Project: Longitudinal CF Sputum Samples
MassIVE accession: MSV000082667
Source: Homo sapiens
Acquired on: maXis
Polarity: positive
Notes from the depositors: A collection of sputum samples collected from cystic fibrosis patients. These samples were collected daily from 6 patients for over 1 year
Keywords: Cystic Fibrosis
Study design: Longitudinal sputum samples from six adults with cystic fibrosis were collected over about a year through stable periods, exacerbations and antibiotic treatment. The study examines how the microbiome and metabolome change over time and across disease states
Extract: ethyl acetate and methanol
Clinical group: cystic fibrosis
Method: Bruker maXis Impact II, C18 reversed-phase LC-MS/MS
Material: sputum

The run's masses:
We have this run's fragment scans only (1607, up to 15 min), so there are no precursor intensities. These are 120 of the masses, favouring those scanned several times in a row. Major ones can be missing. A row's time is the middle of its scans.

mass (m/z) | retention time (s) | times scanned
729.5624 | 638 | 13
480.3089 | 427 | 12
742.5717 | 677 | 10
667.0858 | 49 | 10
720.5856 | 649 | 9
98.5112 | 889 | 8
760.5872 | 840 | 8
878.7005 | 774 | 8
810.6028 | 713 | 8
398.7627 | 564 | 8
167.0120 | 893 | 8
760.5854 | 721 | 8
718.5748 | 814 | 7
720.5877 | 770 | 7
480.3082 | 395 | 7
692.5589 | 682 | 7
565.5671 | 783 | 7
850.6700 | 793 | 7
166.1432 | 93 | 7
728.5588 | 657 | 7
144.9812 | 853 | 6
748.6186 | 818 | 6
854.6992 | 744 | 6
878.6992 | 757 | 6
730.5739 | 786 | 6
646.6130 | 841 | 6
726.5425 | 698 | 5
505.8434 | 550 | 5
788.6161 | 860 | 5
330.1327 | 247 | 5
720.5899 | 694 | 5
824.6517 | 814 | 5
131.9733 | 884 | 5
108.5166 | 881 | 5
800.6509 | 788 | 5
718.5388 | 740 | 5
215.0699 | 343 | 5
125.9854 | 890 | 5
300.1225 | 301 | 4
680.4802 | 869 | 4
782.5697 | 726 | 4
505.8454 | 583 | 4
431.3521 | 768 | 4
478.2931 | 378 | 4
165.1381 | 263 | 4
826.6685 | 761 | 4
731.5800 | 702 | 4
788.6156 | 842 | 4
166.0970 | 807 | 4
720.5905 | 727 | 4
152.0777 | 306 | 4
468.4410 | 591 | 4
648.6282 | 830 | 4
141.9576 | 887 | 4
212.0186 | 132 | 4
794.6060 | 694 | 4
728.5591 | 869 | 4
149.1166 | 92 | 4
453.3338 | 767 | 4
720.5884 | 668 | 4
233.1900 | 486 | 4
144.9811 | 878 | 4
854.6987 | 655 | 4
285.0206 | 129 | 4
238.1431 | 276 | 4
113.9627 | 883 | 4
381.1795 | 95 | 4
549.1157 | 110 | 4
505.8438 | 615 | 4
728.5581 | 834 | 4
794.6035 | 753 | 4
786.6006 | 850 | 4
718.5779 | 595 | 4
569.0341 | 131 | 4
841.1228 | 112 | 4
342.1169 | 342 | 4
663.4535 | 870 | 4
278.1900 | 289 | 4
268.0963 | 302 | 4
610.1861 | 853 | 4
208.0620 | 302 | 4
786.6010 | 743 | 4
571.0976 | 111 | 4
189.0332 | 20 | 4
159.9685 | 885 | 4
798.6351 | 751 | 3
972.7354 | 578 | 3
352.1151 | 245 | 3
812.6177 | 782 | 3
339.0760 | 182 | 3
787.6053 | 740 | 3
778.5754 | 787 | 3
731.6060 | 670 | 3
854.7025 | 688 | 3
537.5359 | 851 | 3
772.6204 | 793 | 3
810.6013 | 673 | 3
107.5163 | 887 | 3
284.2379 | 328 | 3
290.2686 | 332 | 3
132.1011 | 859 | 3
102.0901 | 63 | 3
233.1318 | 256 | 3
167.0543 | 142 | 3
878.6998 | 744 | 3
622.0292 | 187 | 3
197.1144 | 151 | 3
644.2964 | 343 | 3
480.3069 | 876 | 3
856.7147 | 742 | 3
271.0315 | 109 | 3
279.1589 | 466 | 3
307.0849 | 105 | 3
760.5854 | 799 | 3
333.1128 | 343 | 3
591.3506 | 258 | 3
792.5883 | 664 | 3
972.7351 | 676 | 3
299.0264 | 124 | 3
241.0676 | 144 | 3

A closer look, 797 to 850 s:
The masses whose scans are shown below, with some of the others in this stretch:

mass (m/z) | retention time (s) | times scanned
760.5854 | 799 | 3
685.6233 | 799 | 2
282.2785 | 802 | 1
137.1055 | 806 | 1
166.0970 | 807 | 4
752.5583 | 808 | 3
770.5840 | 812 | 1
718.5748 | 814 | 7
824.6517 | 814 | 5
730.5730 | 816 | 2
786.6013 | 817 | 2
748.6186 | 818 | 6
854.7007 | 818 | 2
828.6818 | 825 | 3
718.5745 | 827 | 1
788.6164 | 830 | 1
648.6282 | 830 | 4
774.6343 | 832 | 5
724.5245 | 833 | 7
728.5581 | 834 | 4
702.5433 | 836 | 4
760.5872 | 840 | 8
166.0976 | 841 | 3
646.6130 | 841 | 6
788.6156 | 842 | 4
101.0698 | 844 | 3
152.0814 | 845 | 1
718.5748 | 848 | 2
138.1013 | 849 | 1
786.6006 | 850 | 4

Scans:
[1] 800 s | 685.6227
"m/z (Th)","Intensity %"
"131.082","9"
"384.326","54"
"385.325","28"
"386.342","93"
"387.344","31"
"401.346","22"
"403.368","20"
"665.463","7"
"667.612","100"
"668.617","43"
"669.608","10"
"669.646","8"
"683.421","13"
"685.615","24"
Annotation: Best ion formula, uncertain: C44H81N2O3+.
Chance of each structure for C44H80N2O3 [M+H]+:
  CCCCCCCCCCCCCCCCCC(=O)NCc1cccc(CNC(=O)CCCCCCCCCCC(O)CCCCCC)c1: 0.26
  not listed: 0.74
Peaks:
  685.615 precursor
  667.612 C44H79N2O2+
  403.368 C26H47N2O+
  386.342 C26H44NO+
  384.326 C26H42NO+
  131.082 C5H11N2O2+

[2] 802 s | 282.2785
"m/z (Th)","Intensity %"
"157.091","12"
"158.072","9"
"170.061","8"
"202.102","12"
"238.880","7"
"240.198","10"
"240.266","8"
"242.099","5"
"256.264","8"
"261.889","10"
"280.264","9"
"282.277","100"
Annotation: Best ion formula, uncertain: C18H36NO+.

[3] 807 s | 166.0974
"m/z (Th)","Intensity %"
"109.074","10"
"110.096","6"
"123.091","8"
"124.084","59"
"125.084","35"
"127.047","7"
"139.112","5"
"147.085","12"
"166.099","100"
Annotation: Neutral losses: HNCO to 123.091. Small ions: 110.096 C7H12N+.

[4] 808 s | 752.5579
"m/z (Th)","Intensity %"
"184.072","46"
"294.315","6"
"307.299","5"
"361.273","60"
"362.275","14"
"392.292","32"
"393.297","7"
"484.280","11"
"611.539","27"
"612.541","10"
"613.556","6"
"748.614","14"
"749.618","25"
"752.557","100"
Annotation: Best ion formula, uncertain: C43H79NO7P+. A better scan would help confirm this.
Peaks:
  752.557 precursor
  613.556 C41H73O3+
  611.539 C41H71O3+
  484.280 C25H43NO6P+
  361.273 C23H37O3+
  307.299 C21H39O+
  294.315 C20H40N+

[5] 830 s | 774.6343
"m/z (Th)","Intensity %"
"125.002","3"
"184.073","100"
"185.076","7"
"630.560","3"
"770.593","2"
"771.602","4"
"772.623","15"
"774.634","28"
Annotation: Level 3: PC O-36:1 | C44H88NO7P | [M+H]+. Only the total of carbons and double bonds is known.

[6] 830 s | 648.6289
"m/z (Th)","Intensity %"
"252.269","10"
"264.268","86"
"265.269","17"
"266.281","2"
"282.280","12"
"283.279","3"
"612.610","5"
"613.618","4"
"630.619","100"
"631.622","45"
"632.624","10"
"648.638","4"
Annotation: Lipid: Cer 18:1;O2/24:1 (C42H81NO3, [M+H]+).
Peaks:
  630.619 C42H80NO2+
  612.610 C42H78NO+
  282.280 C18H36NO+
  264.268 C18H34N+
  252.269 C17H34N+

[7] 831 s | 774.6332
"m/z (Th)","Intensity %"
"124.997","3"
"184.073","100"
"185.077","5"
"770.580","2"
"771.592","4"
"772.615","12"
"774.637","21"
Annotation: Level 3: PC O-36:1 | C44H88NO7P | [M+H]+.

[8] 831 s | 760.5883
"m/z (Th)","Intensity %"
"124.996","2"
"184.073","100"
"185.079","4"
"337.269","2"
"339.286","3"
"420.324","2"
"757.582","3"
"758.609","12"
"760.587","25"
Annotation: Likely formula C42H82NO8P ([M+H]+, ion C42H83NO8P+).

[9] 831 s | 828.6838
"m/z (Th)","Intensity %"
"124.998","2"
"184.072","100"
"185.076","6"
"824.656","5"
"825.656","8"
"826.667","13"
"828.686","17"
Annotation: [M+H]+ of PC O-40:2, C48H94NO7P (rule-based lipid annotation).

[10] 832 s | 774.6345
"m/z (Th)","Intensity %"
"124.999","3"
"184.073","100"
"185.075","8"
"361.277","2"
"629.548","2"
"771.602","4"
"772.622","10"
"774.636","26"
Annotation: [M+H]+ of PC O-36:1, C44H88NO7P (rule-based lipid annotation). Sum composition; the individual chains are not resolved.

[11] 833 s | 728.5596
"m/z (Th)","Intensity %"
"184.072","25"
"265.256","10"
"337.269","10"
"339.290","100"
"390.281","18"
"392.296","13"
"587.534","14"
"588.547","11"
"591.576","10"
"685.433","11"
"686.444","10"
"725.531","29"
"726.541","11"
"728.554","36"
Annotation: Ion formula C41H79NO7P+; adduct and structure open.
Peaks:
  728.554 precursor
  588.547 C35H75NO3P+
  587.534 C39H71O3+
  392.296 C27H38NO+
  339.290 C21H39O3+

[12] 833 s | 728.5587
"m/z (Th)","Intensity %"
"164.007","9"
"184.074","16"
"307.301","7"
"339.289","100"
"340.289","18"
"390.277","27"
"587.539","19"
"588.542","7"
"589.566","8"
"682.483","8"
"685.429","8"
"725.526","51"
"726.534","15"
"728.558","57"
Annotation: Ion formula C41H79NO7P+; adduct and structure open. Likely class: Glycerophospholipids.
Peaks:
  728.558 precursor
  587.539 C39H71O3+
  339.289 C21H39O3+
  307.301 C21H39O+

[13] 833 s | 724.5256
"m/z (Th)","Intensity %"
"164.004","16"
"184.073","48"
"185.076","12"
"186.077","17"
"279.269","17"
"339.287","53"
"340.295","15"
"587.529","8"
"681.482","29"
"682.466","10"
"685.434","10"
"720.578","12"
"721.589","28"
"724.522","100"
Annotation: Ion formula C39H76NNaO7P+; adduct and structure open. This ion alone may not settle the call.
Peaks:
  724.522 precursor
  681.482 C37H71NaO7P+
  340.295 C22H39NNa+
  279.269 C19H35O+

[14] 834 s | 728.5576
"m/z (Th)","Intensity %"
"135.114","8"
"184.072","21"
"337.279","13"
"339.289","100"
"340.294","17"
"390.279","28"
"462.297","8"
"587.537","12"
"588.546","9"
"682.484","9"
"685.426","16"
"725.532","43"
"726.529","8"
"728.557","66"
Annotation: Ion formula C41H79NO7P+; adduct and structure open.
Peaks:
  728.557 precursor
  588.546 C35H75NO3P+
  587.537 C39H71O3+
  462.297 C23H45NO6P+
  339.289 C21H39O3+

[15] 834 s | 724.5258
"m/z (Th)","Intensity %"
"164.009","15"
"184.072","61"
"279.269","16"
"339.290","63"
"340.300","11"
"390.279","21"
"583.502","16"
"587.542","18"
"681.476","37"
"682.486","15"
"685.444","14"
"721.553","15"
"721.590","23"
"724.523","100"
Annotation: Ion formula C39H76NNaO7P+; adduct and structure open. Likely class: Glycerophospholipids. This ion alone may not settle the call.
Peaks:
  724.523 precursor
  681.476 C37H71NaO7P+
  583.502 C37H68NaO3+
  340.300 C24H38N+
  339.290 C21H39O3+
  279.269 C19H35O+
  164.009 C2H8NNaO4P+

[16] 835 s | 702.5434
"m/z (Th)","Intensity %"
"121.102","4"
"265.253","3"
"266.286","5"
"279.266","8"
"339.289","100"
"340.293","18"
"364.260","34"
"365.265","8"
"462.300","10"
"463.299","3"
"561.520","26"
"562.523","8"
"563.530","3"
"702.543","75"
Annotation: Likely formula C39H76NO7P ([M+H]+, ion C39H77NO7P+). Likely class: Glycerophospholipids.
Peaks:
  702.543 precursor
  561.520 C37H69O3+
  462.300 C23H45NO6P+
  339.289 C21H39O3+
  279.266 C19H35O+

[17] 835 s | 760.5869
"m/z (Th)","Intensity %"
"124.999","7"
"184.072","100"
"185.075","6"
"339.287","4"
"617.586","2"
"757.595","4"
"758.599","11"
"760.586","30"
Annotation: Level 3: PC 34:1 | C42H82NO8P | [M+H]+. Sum composition; the individual chains are not resolved.
Peaks:
  760.586 precursor
  339.287 C21H39O3+
  124.999 C2H6O4P+

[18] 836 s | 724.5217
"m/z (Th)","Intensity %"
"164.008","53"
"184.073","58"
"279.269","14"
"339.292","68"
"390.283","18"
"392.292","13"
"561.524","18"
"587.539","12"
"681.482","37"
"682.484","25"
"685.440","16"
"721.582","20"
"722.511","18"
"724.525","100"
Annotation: Best ion formula, uncertain: C39H76NNaO7P+. This ion alone may not settle the call.
Peaks:
  724.525 precursor
  681.482 C37H71NaO7P+
  587.539 C37H72NaO3+
  279.269 C19H35O+
  164.008 C2H8NNaO4P+

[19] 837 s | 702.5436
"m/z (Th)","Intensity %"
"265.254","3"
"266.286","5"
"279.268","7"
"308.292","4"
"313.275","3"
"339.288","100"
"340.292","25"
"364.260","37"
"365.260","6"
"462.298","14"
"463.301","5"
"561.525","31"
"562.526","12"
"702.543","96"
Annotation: Likely formula C39H76NO7P ([M+H]+, ion C39H77NO7P+).
Peaks:
  702.543 precursor
  561.525 C37H69O3+
  462.298 C23H45NO6P+
  339.288 C21H39O3+
  279.268 C19H35O+

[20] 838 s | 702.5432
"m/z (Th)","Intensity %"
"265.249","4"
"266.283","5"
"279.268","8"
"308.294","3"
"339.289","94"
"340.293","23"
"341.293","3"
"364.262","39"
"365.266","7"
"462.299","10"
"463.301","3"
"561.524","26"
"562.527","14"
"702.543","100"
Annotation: Likely formula C39H76NO7P ([M+H]+, ion C39H77NO7P+). Likely class: Glycerophospholipids.
Peaks:
  702.543 precursor
  562.527 C33H73NO3P+
  561.524 C37H69O3+
  462.299 C23H45NO6P+
  339.289 C21H39O3+
  279.268 C19H35O+
  266.283 C18H36N+
  265.249 C18H33O+

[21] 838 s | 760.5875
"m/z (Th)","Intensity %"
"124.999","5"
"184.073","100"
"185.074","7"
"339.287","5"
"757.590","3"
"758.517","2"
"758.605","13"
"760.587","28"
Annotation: phosphatidylcholine; PC 34:1; C42H82NO8P; [M+H]+.
Peaks:
  760.587 precursor
  339.287 C21H39O3+
  124.999 C2H6O4P+

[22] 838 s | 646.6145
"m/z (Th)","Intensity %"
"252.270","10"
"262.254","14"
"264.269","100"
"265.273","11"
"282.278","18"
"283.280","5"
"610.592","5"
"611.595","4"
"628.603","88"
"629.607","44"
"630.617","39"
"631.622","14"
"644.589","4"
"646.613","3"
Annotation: [M+H]+ of Cer 18:1;O2/24:2, C42H79NO3 (rule-based lipid annotation). Double-bond positions are not determined.
Peaks:
  646.613 precursor
  628.603 C42H78NO2+
  610.592 C42H76NO+
  282.278 C18H36NO+
  264.269 C18H34N+
  262.254 C18H32N+
  252.270 C17H34N+

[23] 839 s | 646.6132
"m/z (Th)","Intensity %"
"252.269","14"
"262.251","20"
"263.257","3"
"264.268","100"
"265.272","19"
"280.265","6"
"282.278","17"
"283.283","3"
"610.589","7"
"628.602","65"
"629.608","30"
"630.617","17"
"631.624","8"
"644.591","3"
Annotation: Lipid: Cer 18:1;O2/24:2 (C42H79NO3, [M+H]+).
Peaks:
  628.602 C42H78NO2+
  610.589 C42H76NO+
  282.278 C18H36NO+
  280.265 C18H34NO+
  264.268 C18H34N+
  262.251 C18H32N+
  252.269 C17H34N+

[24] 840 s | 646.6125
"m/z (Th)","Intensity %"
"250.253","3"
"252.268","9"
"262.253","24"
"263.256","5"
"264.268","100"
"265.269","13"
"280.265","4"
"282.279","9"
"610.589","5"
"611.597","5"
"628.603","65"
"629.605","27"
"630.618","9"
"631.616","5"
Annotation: Lipid: Cer 18:1;O2/24:2 (C42H79NO3, [M+H]+).
Peaks:
  628.603 C42H78NO2+
  610.589 C42H76NO+
  282.279 C18H36NO+
  264.268 C18H34N+
  262.253 C18H32N+
  252.268 C17H34N+

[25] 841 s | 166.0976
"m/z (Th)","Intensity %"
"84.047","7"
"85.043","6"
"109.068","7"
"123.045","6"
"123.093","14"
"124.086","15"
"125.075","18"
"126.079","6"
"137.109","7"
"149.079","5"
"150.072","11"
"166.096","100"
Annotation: Best ion formula, uncertain: C8H12N3O+. A better scan would help confirm this.

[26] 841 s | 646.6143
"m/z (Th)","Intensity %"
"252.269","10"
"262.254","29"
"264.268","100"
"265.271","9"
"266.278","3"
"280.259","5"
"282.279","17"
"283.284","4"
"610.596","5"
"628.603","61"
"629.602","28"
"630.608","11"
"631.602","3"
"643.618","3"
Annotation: ceramide; Cer 18:1;O2/24:2; C42H79NO3; [M+H]+. Double-bond positions are not determined.
Peaks:
  628.603 C42H78NO2+
  610.596 C42H76NO+
  282.279 C18H36NO+
  264.268 C18H34N+
  262.254 C18H32N+
  252.269 C17H34N+

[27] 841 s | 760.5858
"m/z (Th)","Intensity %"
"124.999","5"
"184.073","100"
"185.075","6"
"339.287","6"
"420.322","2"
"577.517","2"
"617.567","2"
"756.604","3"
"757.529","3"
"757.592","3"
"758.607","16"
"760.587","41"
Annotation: [M+H]+ of PC 34:1, C42H82NO8P (rule-based lipid annotation). Sum composition; the individual chains are not resolved.
Peaks:
  760.587 precursor
  339.287 C21H39O3+
  124.999 C2H6O4P+

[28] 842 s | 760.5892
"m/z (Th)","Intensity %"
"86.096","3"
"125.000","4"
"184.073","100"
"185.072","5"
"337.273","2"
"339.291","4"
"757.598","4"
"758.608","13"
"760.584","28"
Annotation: Likely formula C42H82NO8P ([M+H]+, ion C42H83NO8P+). Likely class: Glycerophospholipids.

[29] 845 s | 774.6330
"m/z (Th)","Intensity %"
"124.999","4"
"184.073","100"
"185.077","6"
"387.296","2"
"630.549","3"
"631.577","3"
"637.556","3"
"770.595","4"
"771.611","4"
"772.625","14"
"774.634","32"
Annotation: Level 3: PC O-36:1 | C44H88NO7P | [M+H]+.
Peaks:
  774.634 precursor
  124.999 C2H6O4P+

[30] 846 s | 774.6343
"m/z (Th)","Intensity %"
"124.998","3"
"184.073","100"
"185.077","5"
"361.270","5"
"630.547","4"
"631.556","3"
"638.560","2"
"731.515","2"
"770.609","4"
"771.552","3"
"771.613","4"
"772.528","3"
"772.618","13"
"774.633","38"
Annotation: ether phosphatidylcholine; PC O-36:1; C44H88NO7P; [M+H]+. Only the total of carbons and double bonds is known.
Peaks:
  774.633 precursor
  361.270 C23H37O3+

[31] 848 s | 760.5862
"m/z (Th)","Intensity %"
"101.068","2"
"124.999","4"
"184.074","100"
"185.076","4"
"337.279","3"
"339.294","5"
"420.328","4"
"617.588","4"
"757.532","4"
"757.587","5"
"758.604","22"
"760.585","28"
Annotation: Lipid: PC 34:1 (C42H82NO8P, [M+H]+).
Peaks:
  760.585 precursor
  617.588 C41H77O3+

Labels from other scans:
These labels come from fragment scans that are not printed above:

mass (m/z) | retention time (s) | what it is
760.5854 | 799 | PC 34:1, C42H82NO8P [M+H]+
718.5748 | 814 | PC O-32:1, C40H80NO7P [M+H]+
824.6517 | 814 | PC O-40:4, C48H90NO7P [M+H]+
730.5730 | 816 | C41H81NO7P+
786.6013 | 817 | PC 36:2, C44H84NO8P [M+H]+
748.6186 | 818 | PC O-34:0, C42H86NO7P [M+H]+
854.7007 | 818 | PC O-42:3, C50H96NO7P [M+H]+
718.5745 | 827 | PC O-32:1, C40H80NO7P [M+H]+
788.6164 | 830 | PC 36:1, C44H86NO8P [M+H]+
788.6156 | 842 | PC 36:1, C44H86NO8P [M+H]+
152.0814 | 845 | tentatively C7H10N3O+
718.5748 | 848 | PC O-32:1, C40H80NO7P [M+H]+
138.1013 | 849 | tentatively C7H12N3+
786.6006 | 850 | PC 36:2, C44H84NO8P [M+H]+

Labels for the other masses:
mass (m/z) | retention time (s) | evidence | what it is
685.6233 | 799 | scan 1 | tentatively C44H81N2O3+
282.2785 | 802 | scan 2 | tentatively C18H36NO+
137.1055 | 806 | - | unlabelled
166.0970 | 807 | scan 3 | unlabelled
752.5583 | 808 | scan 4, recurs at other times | tentatively C43H79NO7P+ (perhaps background, or a peak's tail)
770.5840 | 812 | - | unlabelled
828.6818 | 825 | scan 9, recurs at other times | PC O-40:2, C48H94NO7P [M+H]+ (perhaps background, or a peak's tail)
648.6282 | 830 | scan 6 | Cer 18:1;O2/24:1, C42H81NO3 [M+H]+
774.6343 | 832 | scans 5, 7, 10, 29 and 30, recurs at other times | PC O-36:1, C44H88NO7P [M+H]+ (perhaps background, or a peak's tail)
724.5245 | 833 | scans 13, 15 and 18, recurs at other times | probably C39H76NNaO7P+ (perhaps background, or a peak's tail)
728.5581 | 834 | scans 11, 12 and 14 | C41H79NO7P+
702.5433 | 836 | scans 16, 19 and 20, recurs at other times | probably C39H76NO7P [M+H]+ (perhaps background, or a peak's tail)
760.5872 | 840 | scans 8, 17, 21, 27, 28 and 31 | PC 34:1, C42H82NO8P [M+H]+
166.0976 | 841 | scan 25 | tentatively C8H12N3O+
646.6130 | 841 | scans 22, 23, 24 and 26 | Cer 18:1;O2/24:2, C42H79NO3 [M+H]+
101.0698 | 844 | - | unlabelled